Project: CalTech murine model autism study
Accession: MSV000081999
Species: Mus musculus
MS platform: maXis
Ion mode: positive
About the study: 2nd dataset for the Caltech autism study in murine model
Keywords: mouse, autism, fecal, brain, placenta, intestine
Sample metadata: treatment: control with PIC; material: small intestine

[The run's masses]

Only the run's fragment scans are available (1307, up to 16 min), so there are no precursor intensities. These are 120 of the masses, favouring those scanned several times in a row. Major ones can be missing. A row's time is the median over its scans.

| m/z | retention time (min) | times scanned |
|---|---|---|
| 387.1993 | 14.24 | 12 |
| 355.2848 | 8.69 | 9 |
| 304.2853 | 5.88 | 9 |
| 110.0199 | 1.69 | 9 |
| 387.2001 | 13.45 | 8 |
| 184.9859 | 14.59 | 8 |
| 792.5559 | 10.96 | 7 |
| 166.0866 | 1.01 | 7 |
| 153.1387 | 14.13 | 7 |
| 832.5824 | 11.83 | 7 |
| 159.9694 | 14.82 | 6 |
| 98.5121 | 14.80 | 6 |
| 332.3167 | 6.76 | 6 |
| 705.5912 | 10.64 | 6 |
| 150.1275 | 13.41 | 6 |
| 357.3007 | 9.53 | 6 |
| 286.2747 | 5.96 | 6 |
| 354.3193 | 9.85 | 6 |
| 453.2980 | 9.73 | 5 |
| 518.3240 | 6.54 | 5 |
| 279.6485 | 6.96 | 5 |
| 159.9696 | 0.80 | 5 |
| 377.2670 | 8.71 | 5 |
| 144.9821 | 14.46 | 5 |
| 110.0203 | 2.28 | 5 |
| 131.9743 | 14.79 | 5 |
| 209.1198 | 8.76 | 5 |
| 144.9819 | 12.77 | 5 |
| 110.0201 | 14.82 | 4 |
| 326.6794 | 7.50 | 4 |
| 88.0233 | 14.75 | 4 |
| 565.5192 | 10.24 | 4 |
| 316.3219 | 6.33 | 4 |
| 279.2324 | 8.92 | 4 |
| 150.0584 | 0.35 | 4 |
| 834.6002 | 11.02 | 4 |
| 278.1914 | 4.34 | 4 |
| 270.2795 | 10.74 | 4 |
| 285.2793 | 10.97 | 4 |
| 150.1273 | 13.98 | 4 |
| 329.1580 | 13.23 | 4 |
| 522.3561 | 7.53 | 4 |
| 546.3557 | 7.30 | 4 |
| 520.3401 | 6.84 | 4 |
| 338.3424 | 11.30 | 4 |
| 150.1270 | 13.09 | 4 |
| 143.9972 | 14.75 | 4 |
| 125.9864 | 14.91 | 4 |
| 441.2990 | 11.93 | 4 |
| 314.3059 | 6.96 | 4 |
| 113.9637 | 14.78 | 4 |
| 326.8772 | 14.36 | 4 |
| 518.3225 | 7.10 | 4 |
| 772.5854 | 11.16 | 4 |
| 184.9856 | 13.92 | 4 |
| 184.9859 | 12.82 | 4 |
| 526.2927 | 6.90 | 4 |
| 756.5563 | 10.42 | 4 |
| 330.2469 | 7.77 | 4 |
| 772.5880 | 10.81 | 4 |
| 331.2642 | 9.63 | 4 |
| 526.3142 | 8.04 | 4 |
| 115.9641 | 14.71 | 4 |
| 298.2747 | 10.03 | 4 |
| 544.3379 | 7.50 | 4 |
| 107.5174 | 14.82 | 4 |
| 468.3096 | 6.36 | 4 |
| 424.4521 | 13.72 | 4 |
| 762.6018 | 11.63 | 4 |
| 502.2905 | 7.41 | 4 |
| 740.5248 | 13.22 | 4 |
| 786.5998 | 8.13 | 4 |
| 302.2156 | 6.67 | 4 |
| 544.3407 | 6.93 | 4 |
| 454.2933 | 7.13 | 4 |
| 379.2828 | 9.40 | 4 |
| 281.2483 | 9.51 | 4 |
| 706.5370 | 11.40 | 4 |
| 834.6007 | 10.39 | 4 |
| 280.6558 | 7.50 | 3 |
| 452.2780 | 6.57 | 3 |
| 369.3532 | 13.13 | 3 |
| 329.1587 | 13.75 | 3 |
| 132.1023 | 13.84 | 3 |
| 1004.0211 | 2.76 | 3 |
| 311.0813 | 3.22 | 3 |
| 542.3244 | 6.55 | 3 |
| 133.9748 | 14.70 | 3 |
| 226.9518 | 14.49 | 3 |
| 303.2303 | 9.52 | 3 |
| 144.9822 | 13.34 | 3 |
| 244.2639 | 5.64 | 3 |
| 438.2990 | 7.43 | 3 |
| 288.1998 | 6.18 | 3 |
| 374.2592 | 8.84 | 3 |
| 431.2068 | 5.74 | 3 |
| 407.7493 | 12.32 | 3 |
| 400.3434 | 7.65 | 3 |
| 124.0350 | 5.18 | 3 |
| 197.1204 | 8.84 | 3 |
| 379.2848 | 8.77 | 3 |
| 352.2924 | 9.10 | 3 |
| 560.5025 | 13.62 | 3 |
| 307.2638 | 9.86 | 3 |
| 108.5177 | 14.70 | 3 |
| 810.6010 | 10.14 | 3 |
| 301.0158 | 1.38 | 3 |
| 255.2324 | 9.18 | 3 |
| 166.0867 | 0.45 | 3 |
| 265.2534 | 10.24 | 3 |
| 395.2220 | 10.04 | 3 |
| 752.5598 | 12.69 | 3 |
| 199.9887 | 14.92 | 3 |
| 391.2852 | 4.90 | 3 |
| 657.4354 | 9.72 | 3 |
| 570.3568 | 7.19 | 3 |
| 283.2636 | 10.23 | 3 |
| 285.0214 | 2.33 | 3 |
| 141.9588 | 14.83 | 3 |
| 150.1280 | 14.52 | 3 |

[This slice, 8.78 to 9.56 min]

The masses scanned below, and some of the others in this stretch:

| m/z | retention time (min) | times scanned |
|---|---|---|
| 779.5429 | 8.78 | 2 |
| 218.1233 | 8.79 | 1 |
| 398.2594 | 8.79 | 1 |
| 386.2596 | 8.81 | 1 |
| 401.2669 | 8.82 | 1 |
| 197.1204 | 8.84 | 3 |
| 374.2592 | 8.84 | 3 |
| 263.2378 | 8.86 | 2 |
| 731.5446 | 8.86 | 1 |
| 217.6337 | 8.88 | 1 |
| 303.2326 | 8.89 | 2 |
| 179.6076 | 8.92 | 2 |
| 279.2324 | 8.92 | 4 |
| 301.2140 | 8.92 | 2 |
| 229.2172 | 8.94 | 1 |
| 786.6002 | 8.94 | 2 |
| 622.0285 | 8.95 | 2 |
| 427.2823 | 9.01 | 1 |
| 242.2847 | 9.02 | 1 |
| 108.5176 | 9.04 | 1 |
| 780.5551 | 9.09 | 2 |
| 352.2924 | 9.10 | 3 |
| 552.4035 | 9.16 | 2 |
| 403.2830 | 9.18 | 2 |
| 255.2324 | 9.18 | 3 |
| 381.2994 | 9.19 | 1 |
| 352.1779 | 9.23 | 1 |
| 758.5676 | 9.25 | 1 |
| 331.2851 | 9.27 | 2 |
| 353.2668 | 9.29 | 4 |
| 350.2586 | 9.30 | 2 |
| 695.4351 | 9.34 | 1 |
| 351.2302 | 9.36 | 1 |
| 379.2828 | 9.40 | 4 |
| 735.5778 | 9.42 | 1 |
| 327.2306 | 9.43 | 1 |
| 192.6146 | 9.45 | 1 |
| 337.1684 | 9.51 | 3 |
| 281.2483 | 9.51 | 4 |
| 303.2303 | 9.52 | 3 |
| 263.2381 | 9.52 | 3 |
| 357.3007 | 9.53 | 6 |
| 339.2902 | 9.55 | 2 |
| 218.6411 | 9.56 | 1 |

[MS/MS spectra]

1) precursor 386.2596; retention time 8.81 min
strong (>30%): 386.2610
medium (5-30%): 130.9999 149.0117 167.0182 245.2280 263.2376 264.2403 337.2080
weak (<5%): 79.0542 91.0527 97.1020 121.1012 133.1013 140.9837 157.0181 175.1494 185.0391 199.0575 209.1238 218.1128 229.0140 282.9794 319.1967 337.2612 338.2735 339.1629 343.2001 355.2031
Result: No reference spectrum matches. No formula scored well. By mass alone: 133.1013 C10H13+, 121.1012 C9H13+, 97.1020 C7H13+, 79.0542 C6H7+.

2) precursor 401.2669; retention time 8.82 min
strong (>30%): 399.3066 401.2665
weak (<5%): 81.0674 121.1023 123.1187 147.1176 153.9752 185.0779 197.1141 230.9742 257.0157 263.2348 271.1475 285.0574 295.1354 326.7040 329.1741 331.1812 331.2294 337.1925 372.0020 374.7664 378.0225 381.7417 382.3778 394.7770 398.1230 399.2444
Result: Composition C23H38NaO4+; not identified further. This ion alone may not settle the call.

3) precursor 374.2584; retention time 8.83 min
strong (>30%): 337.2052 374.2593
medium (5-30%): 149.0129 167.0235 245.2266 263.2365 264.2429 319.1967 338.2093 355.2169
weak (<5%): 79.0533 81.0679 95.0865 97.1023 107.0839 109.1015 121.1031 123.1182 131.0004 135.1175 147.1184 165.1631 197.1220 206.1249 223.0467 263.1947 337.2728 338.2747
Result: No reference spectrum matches. No formula scored well. By mass alone: 165.1631 C12H21+, 135.1175 C10H15+, 109.1015 C8H13+.

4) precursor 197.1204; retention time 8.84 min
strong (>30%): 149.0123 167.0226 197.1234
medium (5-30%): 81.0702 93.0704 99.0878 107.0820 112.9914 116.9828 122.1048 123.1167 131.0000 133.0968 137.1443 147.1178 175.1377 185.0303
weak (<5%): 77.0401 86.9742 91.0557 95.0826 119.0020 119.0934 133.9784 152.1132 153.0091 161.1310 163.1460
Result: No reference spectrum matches. No formula scored well.

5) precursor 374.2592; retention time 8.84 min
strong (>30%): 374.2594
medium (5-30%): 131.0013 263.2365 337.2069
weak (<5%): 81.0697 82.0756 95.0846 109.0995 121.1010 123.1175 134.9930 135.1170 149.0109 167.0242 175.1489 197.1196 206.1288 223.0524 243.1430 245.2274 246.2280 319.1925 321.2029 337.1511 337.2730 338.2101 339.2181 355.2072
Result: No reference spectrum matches. No formula scored well. By mass alone: 123.1175 C9H15+, 121.1010 C9H13+, 81.0697 C6H9+.

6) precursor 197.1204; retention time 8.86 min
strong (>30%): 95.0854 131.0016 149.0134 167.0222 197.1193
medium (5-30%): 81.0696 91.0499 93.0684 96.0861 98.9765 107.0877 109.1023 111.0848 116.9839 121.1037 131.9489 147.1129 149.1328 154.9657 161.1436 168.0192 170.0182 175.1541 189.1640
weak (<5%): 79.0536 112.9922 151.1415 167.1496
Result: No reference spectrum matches. No formula scored well.

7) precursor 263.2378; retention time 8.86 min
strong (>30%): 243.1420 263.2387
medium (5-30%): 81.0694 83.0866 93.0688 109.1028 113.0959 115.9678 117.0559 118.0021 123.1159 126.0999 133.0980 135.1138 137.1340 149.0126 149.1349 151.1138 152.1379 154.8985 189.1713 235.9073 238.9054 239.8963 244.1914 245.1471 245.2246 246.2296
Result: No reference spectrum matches. No formula scored well. By mass alone: 123.1159 C9H15+, 81.0694 C6H9+.

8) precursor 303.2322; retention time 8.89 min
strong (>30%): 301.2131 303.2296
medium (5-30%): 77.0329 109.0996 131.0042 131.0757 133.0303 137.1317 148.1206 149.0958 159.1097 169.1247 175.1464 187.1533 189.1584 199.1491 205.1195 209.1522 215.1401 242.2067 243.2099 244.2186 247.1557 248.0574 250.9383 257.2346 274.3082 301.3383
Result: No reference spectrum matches. No formula scored well. Neutral losses: C2H4O2 to 243.2099. By mass alone: 137.1317 C10H17+.

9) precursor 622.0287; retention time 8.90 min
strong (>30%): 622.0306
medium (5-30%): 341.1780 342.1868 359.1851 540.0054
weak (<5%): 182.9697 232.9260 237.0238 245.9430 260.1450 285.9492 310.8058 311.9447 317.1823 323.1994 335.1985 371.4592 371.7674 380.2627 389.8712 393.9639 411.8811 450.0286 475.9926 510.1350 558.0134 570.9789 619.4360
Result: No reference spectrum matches. No formula scored well. Neutral losses: CH2O2 + H2O to 558.0134.

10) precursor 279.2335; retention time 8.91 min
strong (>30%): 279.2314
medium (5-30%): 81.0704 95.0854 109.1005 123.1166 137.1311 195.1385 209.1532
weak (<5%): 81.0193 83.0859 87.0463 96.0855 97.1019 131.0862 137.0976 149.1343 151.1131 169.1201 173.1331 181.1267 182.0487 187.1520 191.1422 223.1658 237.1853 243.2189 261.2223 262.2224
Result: Likely formula C18H30O2 ([M+H]+, ion C18H31O2+).
Assigned peaks:
  279.2314 C18H31O2+ (precursor)
  261.2223 C18H29O+ (loss of H2O)
  237.1853 C15H25O2+ (loss of C3H6)
  209.1532 C13H21O2+ (loss of C5H10)
  195.1385 C12H19O2+ (loss of C6H12)
  191.1422 C13H19O+ (loss of C5H12O)
  131.0862 C10H11+
  123.1166 C9H15+ (loss of C9H16O2)
  109.1005 C8H13+ (loss of C10H18O2)
  97.1019 C7H13+ (loss of C11H18O2)
  95.0854 C7H11+ (loss of C11H20O2)
  83.0859 C6H11+ (loss of C12H20O2)
  81.0704 C6H9+ (loss of C12H22O2)

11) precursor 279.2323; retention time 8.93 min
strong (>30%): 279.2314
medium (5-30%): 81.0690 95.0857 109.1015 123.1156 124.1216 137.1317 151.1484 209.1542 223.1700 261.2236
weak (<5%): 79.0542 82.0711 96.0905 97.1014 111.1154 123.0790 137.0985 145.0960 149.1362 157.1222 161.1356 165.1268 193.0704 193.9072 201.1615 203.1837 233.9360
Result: Likely formula C18H30O2 ([M+H]+, ion C18H31O2+). Class: Fatty Acyls.
Assigned peaks:
  279.2314 C18H31O2+ (precursor)
  223.1700 C14H23O2+ (loss of C4H8)
  209.1542 C13H21O2+ (loss of C5H10)
  165.1268 C11H17O+ (loss of C7H14O)
  157.1222 C9H17O2+ (loss of C9H14)
  151.1484 C11H19+ (loss of C7H12O2)
  137.1317 C10H17+ (loss of C8H14O2)
  109.1015 C8H13+ (loss of C10H18O2)
  97.1014 C7H13+ (loss of C11H18O2)
  95.0857 C7H11+ (loss of C11H20O2)
  81.0690 C6H9+ (loss of C12H22O2)
  79.0542 C6H7+

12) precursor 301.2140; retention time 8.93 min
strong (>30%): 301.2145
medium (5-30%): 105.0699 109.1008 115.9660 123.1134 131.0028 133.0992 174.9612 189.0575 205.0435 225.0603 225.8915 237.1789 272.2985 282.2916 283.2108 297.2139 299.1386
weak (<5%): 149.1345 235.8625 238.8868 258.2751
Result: Appears at about the same time as scan 10, and together they fit one molecule, C18H30O2, as [M+H]+ there and [M+Na]+ here. So this ion is probably C18H30NaO2+.

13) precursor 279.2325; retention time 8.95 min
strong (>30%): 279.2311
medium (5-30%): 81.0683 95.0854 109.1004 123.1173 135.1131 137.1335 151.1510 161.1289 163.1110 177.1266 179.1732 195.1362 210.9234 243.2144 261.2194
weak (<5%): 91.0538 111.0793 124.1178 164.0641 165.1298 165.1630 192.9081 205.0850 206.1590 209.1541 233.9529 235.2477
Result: Composition C18H31O2+; not identified further.

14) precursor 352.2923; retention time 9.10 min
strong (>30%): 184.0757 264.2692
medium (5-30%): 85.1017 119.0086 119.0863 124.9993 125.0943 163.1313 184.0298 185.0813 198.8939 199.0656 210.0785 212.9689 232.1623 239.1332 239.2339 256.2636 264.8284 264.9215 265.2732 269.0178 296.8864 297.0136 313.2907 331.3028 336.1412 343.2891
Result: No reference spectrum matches. No formula scored well. By mass alone: 119.0863 C9H11+, 85.1017 C6H13+.

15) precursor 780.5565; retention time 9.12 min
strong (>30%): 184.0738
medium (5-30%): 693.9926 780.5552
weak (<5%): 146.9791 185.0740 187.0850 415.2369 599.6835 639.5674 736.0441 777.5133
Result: Likely the lipid PC 36:5 (C44H78NO8P, [M+H]+).
Assigned peaks:
  780.5552 C44H79NO8P+ (precursor)
  184.0738 C5H15NO4P+

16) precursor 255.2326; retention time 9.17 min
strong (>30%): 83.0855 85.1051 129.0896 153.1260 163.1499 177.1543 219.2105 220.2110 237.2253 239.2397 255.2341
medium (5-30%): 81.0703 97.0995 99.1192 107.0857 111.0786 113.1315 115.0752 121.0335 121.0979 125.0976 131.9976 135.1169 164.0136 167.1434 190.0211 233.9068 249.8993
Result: Composition C16H31O2+; not identified further.

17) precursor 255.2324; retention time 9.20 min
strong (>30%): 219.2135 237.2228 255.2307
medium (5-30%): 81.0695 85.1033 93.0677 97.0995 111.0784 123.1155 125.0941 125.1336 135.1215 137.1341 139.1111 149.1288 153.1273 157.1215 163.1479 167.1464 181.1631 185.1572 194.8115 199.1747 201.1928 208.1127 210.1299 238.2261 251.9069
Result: Composition C16H31O2+; not identified further.

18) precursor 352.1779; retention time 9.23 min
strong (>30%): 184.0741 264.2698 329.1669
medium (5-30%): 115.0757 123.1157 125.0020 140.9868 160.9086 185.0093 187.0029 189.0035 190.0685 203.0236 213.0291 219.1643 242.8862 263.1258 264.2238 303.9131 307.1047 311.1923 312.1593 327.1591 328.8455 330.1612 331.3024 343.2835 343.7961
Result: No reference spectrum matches. No formula scored well. By mass alone: 115.0757 C6H11O2+.

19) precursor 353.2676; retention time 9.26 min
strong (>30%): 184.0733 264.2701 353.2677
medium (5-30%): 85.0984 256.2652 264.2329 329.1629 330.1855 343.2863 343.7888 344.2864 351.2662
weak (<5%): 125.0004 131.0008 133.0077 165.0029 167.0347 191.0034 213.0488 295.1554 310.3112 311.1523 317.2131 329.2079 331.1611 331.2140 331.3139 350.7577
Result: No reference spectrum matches. No formula scored well.

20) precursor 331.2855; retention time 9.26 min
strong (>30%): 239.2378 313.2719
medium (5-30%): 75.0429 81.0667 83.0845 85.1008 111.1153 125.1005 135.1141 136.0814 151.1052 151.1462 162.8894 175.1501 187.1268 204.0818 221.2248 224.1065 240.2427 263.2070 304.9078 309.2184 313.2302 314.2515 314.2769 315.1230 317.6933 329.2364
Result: A weak lead: MG 16:0, C19H38O4, [M+H]+.

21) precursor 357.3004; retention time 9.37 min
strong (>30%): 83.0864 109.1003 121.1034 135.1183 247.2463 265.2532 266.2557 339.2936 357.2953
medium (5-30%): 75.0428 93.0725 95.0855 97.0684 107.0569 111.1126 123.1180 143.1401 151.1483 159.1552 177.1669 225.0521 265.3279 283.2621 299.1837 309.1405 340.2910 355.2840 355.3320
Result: Composition C21H41O4+; not identified further.

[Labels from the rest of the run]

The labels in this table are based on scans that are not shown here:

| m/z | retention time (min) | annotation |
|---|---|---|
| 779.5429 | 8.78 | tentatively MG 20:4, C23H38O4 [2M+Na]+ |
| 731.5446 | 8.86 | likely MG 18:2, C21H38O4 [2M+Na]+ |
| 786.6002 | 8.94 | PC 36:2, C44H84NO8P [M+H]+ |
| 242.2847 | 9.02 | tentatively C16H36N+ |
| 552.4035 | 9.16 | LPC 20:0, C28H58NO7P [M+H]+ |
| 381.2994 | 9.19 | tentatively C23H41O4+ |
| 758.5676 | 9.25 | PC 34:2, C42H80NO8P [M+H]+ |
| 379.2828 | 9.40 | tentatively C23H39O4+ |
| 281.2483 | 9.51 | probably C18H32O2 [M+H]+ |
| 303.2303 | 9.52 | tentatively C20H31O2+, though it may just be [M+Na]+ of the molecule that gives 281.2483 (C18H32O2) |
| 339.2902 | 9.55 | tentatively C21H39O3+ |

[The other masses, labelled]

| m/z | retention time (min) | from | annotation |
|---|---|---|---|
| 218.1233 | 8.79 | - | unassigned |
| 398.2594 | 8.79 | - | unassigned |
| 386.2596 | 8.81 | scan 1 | unassigned |
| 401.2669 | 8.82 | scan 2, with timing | probably [M+Na]+ of the molecule that gives 779.5429 (tentatively MG 20:4) |
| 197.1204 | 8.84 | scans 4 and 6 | unassigned |
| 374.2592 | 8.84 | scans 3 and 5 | unassigned |
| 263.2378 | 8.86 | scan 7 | unassigned |
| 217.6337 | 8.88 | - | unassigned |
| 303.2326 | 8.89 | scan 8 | unassigned |
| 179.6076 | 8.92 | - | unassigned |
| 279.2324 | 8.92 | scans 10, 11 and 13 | probably C18H30O2 [M+H]+ |
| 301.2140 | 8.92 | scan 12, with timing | probably [M+Na]+ of the molecule that gives 279.2324 (C18H30O2) |
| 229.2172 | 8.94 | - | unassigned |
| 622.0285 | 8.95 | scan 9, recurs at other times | unassigned (perhaps background, or a peak's tail) |
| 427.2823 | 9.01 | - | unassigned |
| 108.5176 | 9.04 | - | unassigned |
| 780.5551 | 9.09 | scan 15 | likely PC 36:5, C44H78NO8P [M+H]+ |
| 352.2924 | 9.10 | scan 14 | unassigned |
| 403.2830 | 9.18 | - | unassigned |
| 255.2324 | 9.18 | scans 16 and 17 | probably C16H31O2+ |
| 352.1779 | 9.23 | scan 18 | unassigned |
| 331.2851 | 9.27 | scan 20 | tentatively MG 16:0, C19H38O4 [M+H]+ |
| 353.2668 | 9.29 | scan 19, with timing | probably [M+Na]+ of the molecule that gives 331.2851 (tentatively MG 16:0) |
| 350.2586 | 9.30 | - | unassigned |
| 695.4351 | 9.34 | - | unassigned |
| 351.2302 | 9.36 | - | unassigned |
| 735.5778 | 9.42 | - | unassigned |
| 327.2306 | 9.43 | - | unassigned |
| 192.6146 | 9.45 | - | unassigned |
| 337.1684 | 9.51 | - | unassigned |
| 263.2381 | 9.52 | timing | probably [M+H-H2O]+ of the molecule that gives 281.2483 (C18H32O2) |
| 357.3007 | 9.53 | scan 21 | probably C21H41O4+ |
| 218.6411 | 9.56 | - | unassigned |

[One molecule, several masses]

- At 8.78 min, 2 masses probably come from one molecule, tentatively MG 20:4 (C23H38O4): 779.5429 [2M+Na]+ and 401.2669 [M+Na]+.
- At 8.92 min, 2 masses probably come from one molecule, C18H30O2: 279.2324 [M+H]+ and 301.2140 [M+Na]+.
- At 9.27 min, 2 masses probably come from one molecule, tentatively MG 16:0 (C19H38O4): 331.2851 [M+H]+ and 353.2668 [M+Na]+.
- At 9.51 min, 2 masses probably come from one molecule, C18H32O2: 281.2483 [M+H]+ and 263.2381 [M+H-H2O]+.